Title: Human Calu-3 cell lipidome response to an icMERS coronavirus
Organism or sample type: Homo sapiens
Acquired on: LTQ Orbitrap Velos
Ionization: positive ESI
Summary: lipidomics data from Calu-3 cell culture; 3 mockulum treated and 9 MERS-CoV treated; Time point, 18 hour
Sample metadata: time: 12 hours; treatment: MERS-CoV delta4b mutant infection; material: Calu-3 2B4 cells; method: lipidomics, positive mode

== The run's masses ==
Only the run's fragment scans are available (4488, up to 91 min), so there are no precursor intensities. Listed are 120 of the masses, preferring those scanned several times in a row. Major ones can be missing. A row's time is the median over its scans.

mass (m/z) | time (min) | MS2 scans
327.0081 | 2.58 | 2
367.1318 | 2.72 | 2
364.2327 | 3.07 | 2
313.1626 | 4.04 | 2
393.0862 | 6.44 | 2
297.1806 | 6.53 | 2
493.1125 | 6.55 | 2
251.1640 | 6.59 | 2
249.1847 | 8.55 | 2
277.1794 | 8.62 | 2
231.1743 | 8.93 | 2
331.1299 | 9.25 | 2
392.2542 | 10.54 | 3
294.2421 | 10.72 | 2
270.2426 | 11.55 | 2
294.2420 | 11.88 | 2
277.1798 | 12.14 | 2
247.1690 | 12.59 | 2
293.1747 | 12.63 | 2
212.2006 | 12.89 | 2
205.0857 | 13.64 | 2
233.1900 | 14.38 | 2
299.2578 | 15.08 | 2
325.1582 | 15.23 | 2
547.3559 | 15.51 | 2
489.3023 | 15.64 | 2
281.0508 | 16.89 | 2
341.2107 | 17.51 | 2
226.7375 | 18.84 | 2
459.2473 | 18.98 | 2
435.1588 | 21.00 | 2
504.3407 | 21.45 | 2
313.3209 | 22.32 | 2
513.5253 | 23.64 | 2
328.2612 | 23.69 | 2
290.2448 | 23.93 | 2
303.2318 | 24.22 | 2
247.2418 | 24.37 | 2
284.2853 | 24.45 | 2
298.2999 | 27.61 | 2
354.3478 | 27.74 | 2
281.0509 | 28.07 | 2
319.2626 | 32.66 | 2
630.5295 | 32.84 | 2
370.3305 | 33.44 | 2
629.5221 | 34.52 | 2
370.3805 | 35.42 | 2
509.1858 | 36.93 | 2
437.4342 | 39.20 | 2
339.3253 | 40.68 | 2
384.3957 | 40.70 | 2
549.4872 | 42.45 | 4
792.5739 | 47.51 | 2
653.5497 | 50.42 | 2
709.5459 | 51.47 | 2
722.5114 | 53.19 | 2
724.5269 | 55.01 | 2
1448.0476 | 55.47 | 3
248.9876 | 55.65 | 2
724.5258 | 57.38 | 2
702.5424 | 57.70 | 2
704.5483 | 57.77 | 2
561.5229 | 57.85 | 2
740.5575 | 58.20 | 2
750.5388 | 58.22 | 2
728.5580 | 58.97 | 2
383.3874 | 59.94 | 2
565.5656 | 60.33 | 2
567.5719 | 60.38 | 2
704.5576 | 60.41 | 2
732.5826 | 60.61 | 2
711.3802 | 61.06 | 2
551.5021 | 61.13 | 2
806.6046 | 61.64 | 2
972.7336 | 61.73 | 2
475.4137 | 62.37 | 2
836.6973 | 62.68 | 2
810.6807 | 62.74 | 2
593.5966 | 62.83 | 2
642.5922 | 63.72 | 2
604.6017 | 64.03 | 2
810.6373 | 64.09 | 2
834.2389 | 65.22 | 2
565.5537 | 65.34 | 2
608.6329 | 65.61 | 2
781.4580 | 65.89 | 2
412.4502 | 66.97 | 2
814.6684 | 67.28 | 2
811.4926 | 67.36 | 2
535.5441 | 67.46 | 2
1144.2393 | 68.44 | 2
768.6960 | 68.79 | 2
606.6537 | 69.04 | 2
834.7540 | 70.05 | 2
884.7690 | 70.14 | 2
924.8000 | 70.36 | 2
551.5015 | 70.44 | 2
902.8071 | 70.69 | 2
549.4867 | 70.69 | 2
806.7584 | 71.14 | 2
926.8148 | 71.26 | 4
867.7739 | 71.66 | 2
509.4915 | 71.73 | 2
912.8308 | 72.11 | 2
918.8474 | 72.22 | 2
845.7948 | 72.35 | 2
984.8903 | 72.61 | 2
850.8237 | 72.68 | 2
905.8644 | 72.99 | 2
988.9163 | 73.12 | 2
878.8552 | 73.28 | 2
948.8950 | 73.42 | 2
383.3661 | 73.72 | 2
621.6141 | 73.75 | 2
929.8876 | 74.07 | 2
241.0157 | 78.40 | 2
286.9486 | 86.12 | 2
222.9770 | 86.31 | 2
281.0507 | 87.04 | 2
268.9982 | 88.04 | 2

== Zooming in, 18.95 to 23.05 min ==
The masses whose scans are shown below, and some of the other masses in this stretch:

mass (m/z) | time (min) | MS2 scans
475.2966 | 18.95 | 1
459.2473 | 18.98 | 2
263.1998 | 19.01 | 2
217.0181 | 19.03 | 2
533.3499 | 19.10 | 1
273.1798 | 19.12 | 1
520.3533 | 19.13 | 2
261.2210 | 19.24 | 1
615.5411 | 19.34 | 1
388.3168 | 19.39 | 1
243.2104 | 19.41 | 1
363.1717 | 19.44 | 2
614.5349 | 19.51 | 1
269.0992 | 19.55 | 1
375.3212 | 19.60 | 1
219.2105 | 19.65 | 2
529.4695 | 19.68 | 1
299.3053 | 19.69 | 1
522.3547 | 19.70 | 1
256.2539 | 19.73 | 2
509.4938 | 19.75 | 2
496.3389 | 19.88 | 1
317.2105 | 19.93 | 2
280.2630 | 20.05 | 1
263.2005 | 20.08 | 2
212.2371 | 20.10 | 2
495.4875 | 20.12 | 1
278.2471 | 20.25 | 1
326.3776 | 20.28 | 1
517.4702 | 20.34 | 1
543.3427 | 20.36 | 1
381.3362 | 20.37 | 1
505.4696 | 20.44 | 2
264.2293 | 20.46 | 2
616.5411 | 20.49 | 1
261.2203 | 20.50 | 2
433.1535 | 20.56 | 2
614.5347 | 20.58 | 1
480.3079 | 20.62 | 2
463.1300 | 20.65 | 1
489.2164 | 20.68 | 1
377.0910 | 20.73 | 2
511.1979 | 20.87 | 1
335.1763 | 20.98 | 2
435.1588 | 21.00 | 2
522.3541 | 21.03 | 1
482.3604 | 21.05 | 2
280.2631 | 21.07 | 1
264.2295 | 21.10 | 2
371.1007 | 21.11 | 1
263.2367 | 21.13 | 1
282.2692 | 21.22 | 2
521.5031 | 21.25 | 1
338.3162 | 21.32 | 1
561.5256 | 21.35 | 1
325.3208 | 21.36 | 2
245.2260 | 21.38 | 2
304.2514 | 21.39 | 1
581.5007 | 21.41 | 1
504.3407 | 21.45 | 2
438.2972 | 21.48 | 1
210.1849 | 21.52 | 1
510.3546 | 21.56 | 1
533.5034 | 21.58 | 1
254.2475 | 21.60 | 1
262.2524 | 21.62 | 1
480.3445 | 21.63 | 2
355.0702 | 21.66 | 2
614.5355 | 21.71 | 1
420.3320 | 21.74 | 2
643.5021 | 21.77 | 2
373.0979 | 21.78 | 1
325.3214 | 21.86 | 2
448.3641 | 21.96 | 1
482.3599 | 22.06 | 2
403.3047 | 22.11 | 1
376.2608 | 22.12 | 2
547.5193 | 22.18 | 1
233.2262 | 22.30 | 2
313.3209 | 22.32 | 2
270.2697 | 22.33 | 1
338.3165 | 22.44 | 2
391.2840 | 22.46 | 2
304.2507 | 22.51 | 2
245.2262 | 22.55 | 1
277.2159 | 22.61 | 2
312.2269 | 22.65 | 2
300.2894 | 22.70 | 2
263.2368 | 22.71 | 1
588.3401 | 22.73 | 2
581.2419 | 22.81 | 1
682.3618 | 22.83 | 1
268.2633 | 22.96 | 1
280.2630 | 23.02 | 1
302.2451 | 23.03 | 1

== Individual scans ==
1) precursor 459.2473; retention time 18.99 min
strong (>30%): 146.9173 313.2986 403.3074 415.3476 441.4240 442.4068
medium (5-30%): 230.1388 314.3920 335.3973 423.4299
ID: Tentative composition C21H41NaO7P+. A better scan would help confirm this.

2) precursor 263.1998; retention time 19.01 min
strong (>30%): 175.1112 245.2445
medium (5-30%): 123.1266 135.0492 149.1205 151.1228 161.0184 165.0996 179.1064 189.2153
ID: Ion formula C17H27O2+; adduct and structure open. A better scan would help confirm this. Much of the strong signal is not assigned to this ion.

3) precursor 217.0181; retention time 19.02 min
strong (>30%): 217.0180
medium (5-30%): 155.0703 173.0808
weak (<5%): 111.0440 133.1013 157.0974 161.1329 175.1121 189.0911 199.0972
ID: Fragments with one fitting formula: 111.0440 C6H7O2+.

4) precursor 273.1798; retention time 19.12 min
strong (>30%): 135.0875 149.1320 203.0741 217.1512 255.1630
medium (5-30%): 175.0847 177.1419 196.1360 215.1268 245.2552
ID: Not annotated.

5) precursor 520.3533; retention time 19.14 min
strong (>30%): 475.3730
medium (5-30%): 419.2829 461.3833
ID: Tentative composition C30H51NO4P+. A better scan would help confirm this. Much of the strong signal is not assigned to this ion.

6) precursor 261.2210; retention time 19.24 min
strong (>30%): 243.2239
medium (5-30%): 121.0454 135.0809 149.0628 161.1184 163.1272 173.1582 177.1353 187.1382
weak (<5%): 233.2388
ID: Tentative composition C18H29O+. A better scan would help confirm this. Much of the strong signal is not assigned to this ion.

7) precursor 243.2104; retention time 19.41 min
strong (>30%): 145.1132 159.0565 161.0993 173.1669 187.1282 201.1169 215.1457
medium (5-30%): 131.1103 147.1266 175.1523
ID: Ion formula C18H27+; adduct and structure open. A better scan would help confirm this. Much of the strong signal is not assigned to this ion.

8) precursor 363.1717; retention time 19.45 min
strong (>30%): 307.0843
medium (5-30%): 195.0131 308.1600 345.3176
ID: Tentative composition C20H28O4P+. A better scan would help confirm this. Much of the strong signal is not assigned to this ion.

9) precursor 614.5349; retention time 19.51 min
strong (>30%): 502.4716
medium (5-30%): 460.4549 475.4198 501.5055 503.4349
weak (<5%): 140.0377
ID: Tentative composition C36H72NO6+. A better scan would help confirm this.

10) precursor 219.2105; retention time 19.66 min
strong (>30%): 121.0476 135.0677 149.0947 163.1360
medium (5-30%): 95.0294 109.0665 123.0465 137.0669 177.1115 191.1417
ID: Ion formula C16H27+; adduct and structure open. A better scan would help confirm this. Much of the strong signal is not assigned to this ion.

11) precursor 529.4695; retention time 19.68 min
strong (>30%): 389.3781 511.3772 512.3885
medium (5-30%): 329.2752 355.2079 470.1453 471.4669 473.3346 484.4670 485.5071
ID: Tentative composition C32H62N2NaO2+. This ion alone may not settle the call. Much of the strong signal is not assigned to this ion.

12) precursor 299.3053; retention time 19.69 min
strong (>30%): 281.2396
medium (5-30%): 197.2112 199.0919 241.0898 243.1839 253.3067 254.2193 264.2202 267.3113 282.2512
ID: Tentative composition C18H39N2O+. A better scan would help confirm this. Much of the strong signal is not assigned to this ion.

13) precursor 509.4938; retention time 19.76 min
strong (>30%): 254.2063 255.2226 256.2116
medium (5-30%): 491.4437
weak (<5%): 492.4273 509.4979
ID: Tentative composition C32H63N2O2+. The selected precursor is its M+2 isotope peak.

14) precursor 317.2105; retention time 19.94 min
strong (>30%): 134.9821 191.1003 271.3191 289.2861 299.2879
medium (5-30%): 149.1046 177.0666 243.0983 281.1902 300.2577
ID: Ion formula C20H29O3+; adduct and structure open. A better scan would help confirm this.

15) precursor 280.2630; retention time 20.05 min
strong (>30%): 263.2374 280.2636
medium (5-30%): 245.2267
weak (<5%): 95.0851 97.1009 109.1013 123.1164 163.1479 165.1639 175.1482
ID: Ion formula C18H34NO+; adduct and structure open.
Assigned peaks:
280.2636 precursor
263.2374 C18H31O+ (loss of NH3)
245.2267 C18H29+ (loss of H2O + NH3)
165.1639 C12H21+
163.1479 C12H19+
123.1164 C9H15+
109.1013 C8H13+
97.1009 C7H13+
95.0851 C7H11+

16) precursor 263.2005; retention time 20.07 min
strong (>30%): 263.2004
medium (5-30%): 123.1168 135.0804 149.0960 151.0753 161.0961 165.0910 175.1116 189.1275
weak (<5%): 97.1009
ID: Ion formula C17H27O2+; adduct and structure open.
Assigned peaks:
263.2004 precursor
189.1275 C13H17O+ (loss of C4H10O)
175.1116 C12H15O+ (loss of C5H12O)
165.0910 C10H13O2+ (loss of C7H14)
161.0961 C11H13O+
151.0753 C9H11O2+
149.0960 C10H13O+
135.0804 C9H11O+
123.1168 C9H15+
97.1009 C7H13+

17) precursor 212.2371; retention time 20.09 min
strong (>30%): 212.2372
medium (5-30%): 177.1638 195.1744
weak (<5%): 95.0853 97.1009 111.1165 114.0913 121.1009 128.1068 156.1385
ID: Fragments with one fitting formula: 111.1165 C8H15+, 97.1009 C7H13+.

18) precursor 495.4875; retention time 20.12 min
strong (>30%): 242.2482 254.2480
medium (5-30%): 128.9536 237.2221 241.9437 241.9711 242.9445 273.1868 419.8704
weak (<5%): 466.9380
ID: Formula candidates: C31H63N2O2+ 0.27.

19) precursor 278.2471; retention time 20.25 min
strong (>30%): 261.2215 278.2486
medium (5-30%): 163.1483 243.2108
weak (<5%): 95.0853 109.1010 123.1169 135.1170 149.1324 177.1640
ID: Ion formula C18H32NO+; adduct and structure open.
Assigned peaks:
278.2486 precursor
261.2215 C18H29O+ (loss of NH3)
243.2108 C18H27+ (loss of H2O + NH3)
177.1640 C13H21+
163.1483 C12H19+
149.1324 C11H17+
135.1170 C10H15+
123.1169 C9H15+
109.1010 C8H13+
95.0853 C7H11+

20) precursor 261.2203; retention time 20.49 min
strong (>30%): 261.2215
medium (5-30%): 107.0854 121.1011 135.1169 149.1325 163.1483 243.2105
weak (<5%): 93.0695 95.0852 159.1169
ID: Ion formula C18H29O+; adduct and structure open.
Assigned peaks:
261.2215 precursor
243.2105 C18H27+ (loss of H2O)
163.1483 C12H19+ (loss of C6H10O)
159.1169 C12H15+
149.1325 C11H17+
135.1169 C10H15+
121.1011 C9H13+
107.0854 C8H11+
95.0852 C7H11+
93.0695 C7H9+

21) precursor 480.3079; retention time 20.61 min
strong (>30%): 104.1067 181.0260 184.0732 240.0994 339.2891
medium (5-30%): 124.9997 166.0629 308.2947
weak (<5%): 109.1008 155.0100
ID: Ion formula C23H47NO7P+; adduct and structure open. Likely class: Glycerophospholipids.
Assigned peaks:
339.2891 C21H39O3+
308.2947 C20H38NO+
240.0994 C8H19NO5P+
184.0732 C5H15NO4P+
181.0260 C5H10O5P+
166.0629 C5H13NO3P+
155.0100 C3H8O5P+
124.9997 C2H6O4P+
109.1008 C8H13+
104.1067 C5H14NO+

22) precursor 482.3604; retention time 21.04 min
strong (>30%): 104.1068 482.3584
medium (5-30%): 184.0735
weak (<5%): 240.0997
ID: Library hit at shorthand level: LPC O-16:0 | C24H52NO6P | [M+H]+. Compound class: ether lysophosphatidylcholine.
Assigned peaks:
482.3584 precursor
240.0997 C8H19NO5P+
184.0735 C5H15NO4P+
104.1068 C5H14NO+

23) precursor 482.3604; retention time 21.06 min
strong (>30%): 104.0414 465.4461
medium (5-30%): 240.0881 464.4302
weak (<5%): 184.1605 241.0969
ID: Ion formula C24H53NO6P+; adduct and structure open. A better scan would help confirm this.

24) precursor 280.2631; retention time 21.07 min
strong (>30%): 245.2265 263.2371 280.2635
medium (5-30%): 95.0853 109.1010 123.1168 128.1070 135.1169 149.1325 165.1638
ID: Ion formula C18H34NO+; adduct and structure open.
Assigned peaks:
280.2635 precursor
263.2371 C18H31O+ (loss of NH3)
245.2265 C18H29+ (loss of H2O + NH3)
165.1638 C12H21+
149.1325 C11H17+
135.1169 C10H15+
128.1070 C7H14NO+
123.1168 C9H15+
109.1010 C8H13+
95.0853 C7H11+

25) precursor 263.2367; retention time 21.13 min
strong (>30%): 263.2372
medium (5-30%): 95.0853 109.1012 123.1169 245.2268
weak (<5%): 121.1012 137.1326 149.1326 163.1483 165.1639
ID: Ion formula C18H31O+; adduct and structure open. Likely class: Fatty Acyls.
Assigned peaks:
263.2372 precursor
245.2268 C18H29+ (loss of H2O)
165.1639 C12H21+ (loss of C6H10O)
163.1483 C12H19+
149.1326 C11H17+
137.1326 C10H17+
123.1169 C9H15+
121.1012 C9H13+
109.1012 C8H13+
95.0853 C7H11+

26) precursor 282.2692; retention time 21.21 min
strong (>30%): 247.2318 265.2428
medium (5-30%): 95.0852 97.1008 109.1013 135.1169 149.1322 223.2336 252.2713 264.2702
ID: Tentative composition C18H34NO+. The selected precursor is its M+2 isotope peak.

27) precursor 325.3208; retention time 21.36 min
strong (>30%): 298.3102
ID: Ion formula C20H41N2O+; adduct and structure open.
Assigned peaks:
298.3102 C19H40NO+ (loss of HCN)

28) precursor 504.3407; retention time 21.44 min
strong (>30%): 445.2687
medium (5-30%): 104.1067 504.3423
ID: Tentatively the lipid LPC O-16:0 (C24H52NO6P, [M+Na]+).
Assigned peaks:
504.3423 precursor
445.2687 C21H43NaO6P+ (loss of C3H9N)
104.1067 C5H14NO+

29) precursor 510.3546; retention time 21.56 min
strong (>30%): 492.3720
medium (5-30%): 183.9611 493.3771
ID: Tentative composition C25H53NO7P+. Much of the strong signal is not assigned to this ion.

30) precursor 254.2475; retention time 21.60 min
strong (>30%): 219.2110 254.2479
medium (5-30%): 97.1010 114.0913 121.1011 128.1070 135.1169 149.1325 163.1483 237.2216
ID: Likely formula C16H31NO ([M+H]+, ion C16H32NO+). Likely class: Fatty Acyls.
Assigned peaks:
254.2479 precursor
237.2216 C16H29O+ (loss of NH3)
219.2110 C16H27+ (loss of H2O + NH3)
135.1169 C10H15+
128.1070 C7H14NO+
121.1011 C9H13+
114.0913 C6H12NO+
97.1010 C7H13+

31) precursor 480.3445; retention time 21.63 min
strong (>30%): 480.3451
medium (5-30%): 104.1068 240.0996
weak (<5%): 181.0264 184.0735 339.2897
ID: Likely formula C24H50NO6P ([M+H]+, ion C24H51NO6P+). Likely class: Glycerophospholipids.
Assigned peaks:
480.3451 precursor
339.2897 C21H39O3+
240.0996 C8H19NO5P+
184.0735 C5H15NO4P+
181.0264 C5H10O5P+
104.1068 C5H14NO+

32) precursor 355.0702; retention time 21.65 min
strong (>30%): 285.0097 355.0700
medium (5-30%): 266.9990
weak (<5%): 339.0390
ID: Likely siloxane background ion.

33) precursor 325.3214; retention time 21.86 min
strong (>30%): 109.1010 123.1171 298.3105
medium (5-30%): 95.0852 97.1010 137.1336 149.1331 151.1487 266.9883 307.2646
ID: Ion formula C20H41N2O+; adduct and structure open.
Assigned peaks:
298.3105 C19H40NO+ (loss of HCN)
151.1487 C11H19+
149.1331 C11H17+
123.1171 C9H15+
109.1010 C8H13+
97.1010 C7H13+
95.0852 C7H11+

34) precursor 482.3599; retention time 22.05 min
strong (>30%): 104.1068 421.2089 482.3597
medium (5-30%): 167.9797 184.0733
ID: Likely the lipid LPC O-16:0 (C24H52NO6P, [M+H]+).
Assigned peaks:
482.3597 precursor
184.0733 C5H15NO4P+
104.1068 C5H14NO+

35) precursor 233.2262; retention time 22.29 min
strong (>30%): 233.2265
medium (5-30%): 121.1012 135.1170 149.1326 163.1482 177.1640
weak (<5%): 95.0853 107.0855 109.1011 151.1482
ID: Ion formula C17H29+; adduct and structure open.
Assigned peaks:
233.2265 precursor
177.1640 C13H21+ (loss of C4H8)
163.1482 C12H19+ (loss of C5H10)
151.1482 C11H19+ (loss of C6H10)
149.1326 C11H17+ (loss of C6H12)
135.1170 C10H15+ (loss of C7H14)
121.1012 C9H13+
109.1011 C8H13+
107.0855 C8H11+
95.0853 C7H11+

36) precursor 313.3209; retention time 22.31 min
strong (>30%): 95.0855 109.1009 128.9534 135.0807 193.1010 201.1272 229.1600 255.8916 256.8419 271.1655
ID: Ion formula C19H41N2O+; adduct and structure open. A better scan would help confirm this.

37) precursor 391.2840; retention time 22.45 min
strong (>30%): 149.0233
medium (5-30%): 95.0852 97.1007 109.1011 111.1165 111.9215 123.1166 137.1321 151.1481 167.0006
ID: Likely formula C24H38O4 ([M+H]+, ion C24H39O4+).
Assigned peaks:
151.1481 C11H19+
149.0233 C8H5O3+
137.1321 C10H17+
123.1166 C9H15+
111.1165 C8H15+
109.1011 C8H13+
97.1007 C7H13+
95.0852 C7H11+
Ranked candidates for C24H38O4 [M+H]+:
Dioctyl Phthalate, CCCCCCCCOC(=O)c1ccccc1C(=O)OCCCCCCCC (8%)
bis(3,7-dimethylocta-1,6-dien-3-yl) butanedioate, C=CC(C)(CCC=C(C)C)OC(=O)CCC(=O)OC(C)(C=C)CCC=C(C)C (3%)
something else (89%)

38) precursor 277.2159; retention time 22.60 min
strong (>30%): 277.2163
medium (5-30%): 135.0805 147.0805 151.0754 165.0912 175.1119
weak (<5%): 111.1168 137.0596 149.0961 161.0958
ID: Ion formula C18H29O2+; adduct and structure open.
Assigned peaks:
277.2163 precursor
175.1119 C12H15O+
165.0912 C10H13O2+
161.0958 C11H13O+
151.0754 C9H11O2+
149.0961 C10H13O+
147.0805 C10H11O+
137.0596 C8H9O2+
135.0805 C9H11O+
111.1168 C8H15+

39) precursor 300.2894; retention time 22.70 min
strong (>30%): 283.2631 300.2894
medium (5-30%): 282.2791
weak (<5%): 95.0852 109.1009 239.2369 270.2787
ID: [M+H]+ of C18H37NO2; probably Palmitoylethanolamide, CCCCCCCCCCCCCCCC(=O)NCCO or a near isomer. Likely class: Organonitrogen compounds.
Assigned peaks:
300.2894 precursor
283.2631 C18H35O2+ (loss of NH3)
282.2791 C18H36NO+ (loss of H2O)
270.2787 C17H36NO+ (loss of CH2O)
239.2369 C16H31O+ (loss of C2H7NO)
109.1009 C8H13+
95.0852 C7H11+

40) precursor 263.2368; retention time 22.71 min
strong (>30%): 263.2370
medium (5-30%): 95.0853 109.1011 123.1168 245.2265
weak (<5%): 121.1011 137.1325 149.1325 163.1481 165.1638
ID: Ion formula C18H31O+; adduct and structure open. Likely class: Fatty Acyls.
Assigned peaks:
263.2370 precursor
245.2265 C18H29+ (loss of H2O)
165.1638 C12H21+ (loss of C6H10O)
163.1481 C12H19+
149.1325 C11H17+
137.1325 C10H17+
123.1168 C9H15+
121.1011 C9H13+
109.1011 C8H13+
95.0853 C7H11+

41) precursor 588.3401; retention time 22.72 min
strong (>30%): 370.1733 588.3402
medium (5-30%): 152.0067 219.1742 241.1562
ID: [M+Na]+ of C33H47N3O5, probably CC(C)(C)c1cc(Cn2c(=O)[nH]c(=O)n(Cc3cc(C(C)(C)C)c(O)c(C(C)(C)C)c3)c2=O)cc(C(C)(C)C)c1O. Likely class: Benzene and substituted derivatives.
Assigned peaks:
588.3402 precursor
370.1733 C18H25N3NaO4+
241.1562 C15H22NaO+
219.1742 C15H23O+ (piece *Cc1cc(C(C)(C)C)c(O)c(C(C)(C)C)c1)
152.0067 C3H3N3NaO3+
Ranked candidates for C33H47N3O5 [M+Na]+:
CC(C)(C)c1cc(Cn2c(=O)[nH]c(=O)n(Cc3cc(C(C)(C)C)c(O)c(C(C)(C)C)c3)c2=O)cc(C(C)(C)C)c1O (75%)
something else (25%)

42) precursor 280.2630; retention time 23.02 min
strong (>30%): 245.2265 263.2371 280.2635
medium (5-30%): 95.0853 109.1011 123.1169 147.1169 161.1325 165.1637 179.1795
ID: Ion formula C18H34NO+; adduct and structure open. Likely class: Fatty Acyls.
Assigned peaks:
280.2635 precursor
263.2371 C18H31O+ (loss of NH3)
245.2265 C18H29+ (loss of H2O + NH3)
179.1795 C13H23+
165.1637 C12H21+
147.1169 C11H15+
123.1169 C9H15+
109.1011 C8H13+
95.0853 C7H11+

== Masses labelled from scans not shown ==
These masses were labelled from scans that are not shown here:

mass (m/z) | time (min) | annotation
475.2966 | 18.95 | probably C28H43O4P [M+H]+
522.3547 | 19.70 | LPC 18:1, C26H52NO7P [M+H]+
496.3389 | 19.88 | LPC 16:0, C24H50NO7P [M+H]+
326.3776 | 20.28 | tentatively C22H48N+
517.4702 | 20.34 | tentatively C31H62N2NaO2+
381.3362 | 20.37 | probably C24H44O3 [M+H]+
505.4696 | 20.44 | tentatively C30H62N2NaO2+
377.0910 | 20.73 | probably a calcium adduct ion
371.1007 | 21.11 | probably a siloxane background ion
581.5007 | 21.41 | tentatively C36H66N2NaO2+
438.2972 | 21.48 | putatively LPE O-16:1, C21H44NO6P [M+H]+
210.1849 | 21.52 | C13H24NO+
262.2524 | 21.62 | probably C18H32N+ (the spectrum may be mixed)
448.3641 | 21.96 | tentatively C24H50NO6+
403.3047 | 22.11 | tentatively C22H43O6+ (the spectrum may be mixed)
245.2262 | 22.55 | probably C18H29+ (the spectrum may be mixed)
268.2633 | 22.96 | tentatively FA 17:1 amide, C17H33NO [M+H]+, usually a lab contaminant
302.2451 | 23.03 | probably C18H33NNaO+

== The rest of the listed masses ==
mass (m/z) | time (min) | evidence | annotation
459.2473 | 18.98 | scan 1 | tentatively C21H41NaO7P+
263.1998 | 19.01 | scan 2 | probably C17H27O2+ (the spectrum may be mixed)
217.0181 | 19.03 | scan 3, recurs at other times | unlabelled (perhaps background, or a peak's tail)
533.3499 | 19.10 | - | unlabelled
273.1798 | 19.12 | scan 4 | unlabelled
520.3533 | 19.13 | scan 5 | tentatively C30H51NO4P+ (the spectrum may be mixed)
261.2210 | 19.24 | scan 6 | tentatively C18H29O+ (the spectrum may be mixed)
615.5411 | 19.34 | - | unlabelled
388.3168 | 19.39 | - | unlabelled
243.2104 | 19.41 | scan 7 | probably C18H27+ (the spectrum may be mixed)
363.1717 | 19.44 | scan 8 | tentatively C20H28O4P+ (the spectrum may be mixed)
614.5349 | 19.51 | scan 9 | tentatively C36H72NO6+
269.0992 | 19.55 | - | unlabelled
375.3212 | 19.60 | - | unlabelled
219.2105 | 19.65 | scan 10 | probably C16H27+ (the spectrum may be mixed)
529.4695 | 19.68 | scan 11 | tentatively C32H62N2NaO2+ (the spectrum may be mixed)
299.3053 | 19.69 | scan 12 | tentatively C18H39N2O+ (the spectrum may be mixed)
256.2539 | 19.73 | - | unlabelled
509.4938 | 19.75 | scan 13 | perhaps an isotope peak of C32H63N2O2+
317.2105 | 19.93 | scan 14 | probably C20H29O3+
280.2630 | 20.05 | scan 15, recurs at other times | C18H34NO+ (perhaps background, or a peak's tail)
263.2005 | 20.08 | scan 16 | C17H27O2+
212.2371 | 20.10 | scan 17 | unlabelled
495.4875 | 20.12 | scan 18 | unlabelled
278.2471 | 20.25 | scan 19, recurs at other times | C18H32NO+ (perhaps background, or a peak's tail)
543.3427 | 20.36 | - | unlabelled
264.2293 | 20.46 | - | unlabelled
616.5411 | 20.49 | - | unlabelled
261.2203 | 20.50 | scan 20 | C18H29O+
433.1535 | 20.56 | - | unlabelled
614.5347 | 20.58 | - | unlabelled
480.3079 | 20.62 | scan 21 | C23H47NO7P+
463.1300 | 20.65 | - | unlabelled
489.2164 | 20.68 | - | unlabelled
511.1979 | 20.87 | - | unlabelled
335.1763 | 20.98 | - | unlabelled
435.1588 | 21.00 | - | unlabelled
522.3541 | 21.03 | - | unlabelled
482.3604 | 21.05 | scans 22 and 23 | putatively LPC O-16:0, C24H52NO6P [M+H]+
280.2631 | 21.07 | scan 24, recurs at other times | C18H34NO+ (perhaps background, or a peak's tail)
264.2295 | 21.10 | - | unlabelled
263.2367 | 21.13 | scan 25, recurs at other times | C18H31O+ (perhaps background, or a peak's tail)
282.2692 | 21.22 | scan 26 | perhaps an isotope peak of C18H34NO+
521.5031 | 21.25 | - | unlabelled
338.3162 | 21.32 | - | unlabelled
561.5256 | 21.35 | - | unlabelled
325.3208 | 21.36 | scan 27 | C20H41N2O+
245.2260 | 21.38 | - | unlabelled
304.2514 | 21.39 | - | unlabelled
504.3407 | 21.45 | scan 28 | tentatively LPC O-16:0, C24H52NO6P [M+Na]+
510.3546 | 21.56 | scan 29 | tentatively C25H53NO7P+ (the spectrum may be mixed)
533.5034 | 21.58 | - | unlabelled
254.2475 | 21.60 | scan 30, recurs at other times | probably C16H31NO [M+H]+ (perhaps background, or a peak's tail)
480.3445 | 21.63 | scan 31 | probably C24H50NO6P [M+H]+
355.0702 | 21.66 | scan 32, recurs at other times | probably a siloxane background ion (perhaps background, or a peak's tail)
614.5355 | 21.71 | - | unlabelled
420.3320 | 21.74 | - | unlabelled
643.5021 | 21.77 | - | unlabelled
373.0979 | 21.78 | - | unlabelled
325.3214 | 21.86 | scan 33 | C20H41N2O+
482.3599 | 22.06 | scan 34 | likely LPC O-16:0, C24H52NO6P [M+H]+
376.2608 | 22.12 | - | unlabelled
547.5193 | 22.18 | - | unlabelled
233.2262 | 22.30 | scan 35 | C17H29+
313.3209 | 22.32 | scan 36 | probably C19H41N2O+
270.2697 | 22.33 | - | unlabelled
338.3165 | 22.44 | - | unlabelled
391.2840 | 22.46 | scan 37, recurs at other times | probably C24H38O4 [M+H]+ (perhaps background, or a peak's tail)
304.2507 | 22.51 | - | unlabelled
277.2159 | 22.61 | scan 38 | C18H29O2+
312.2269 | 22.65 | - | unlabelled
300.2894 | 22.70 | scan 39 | likely Palmitoylethanolamide or an isomer, C18H37NO2 [M+H]+
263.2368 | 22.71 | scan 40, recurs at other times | C18H31O+ (perhaps background, or a peak's tail)
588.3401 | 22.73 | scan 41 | likely CC(C)(C)c1cc(Cn2c(=O)[nH]c(=O)n(Cc3cc(C(C)(C)C)c(O)c(C(C)(C)C)c3)c2=O)cc(C(C)(C)C)c1O, C33H47N3O5 [M+Na]+, usually a lab contaminant
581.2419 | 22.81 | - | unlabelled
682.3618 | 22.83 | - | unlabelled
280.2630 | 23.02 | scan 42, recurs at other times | C18H34NO+ (perhaps background, or a peak's tail)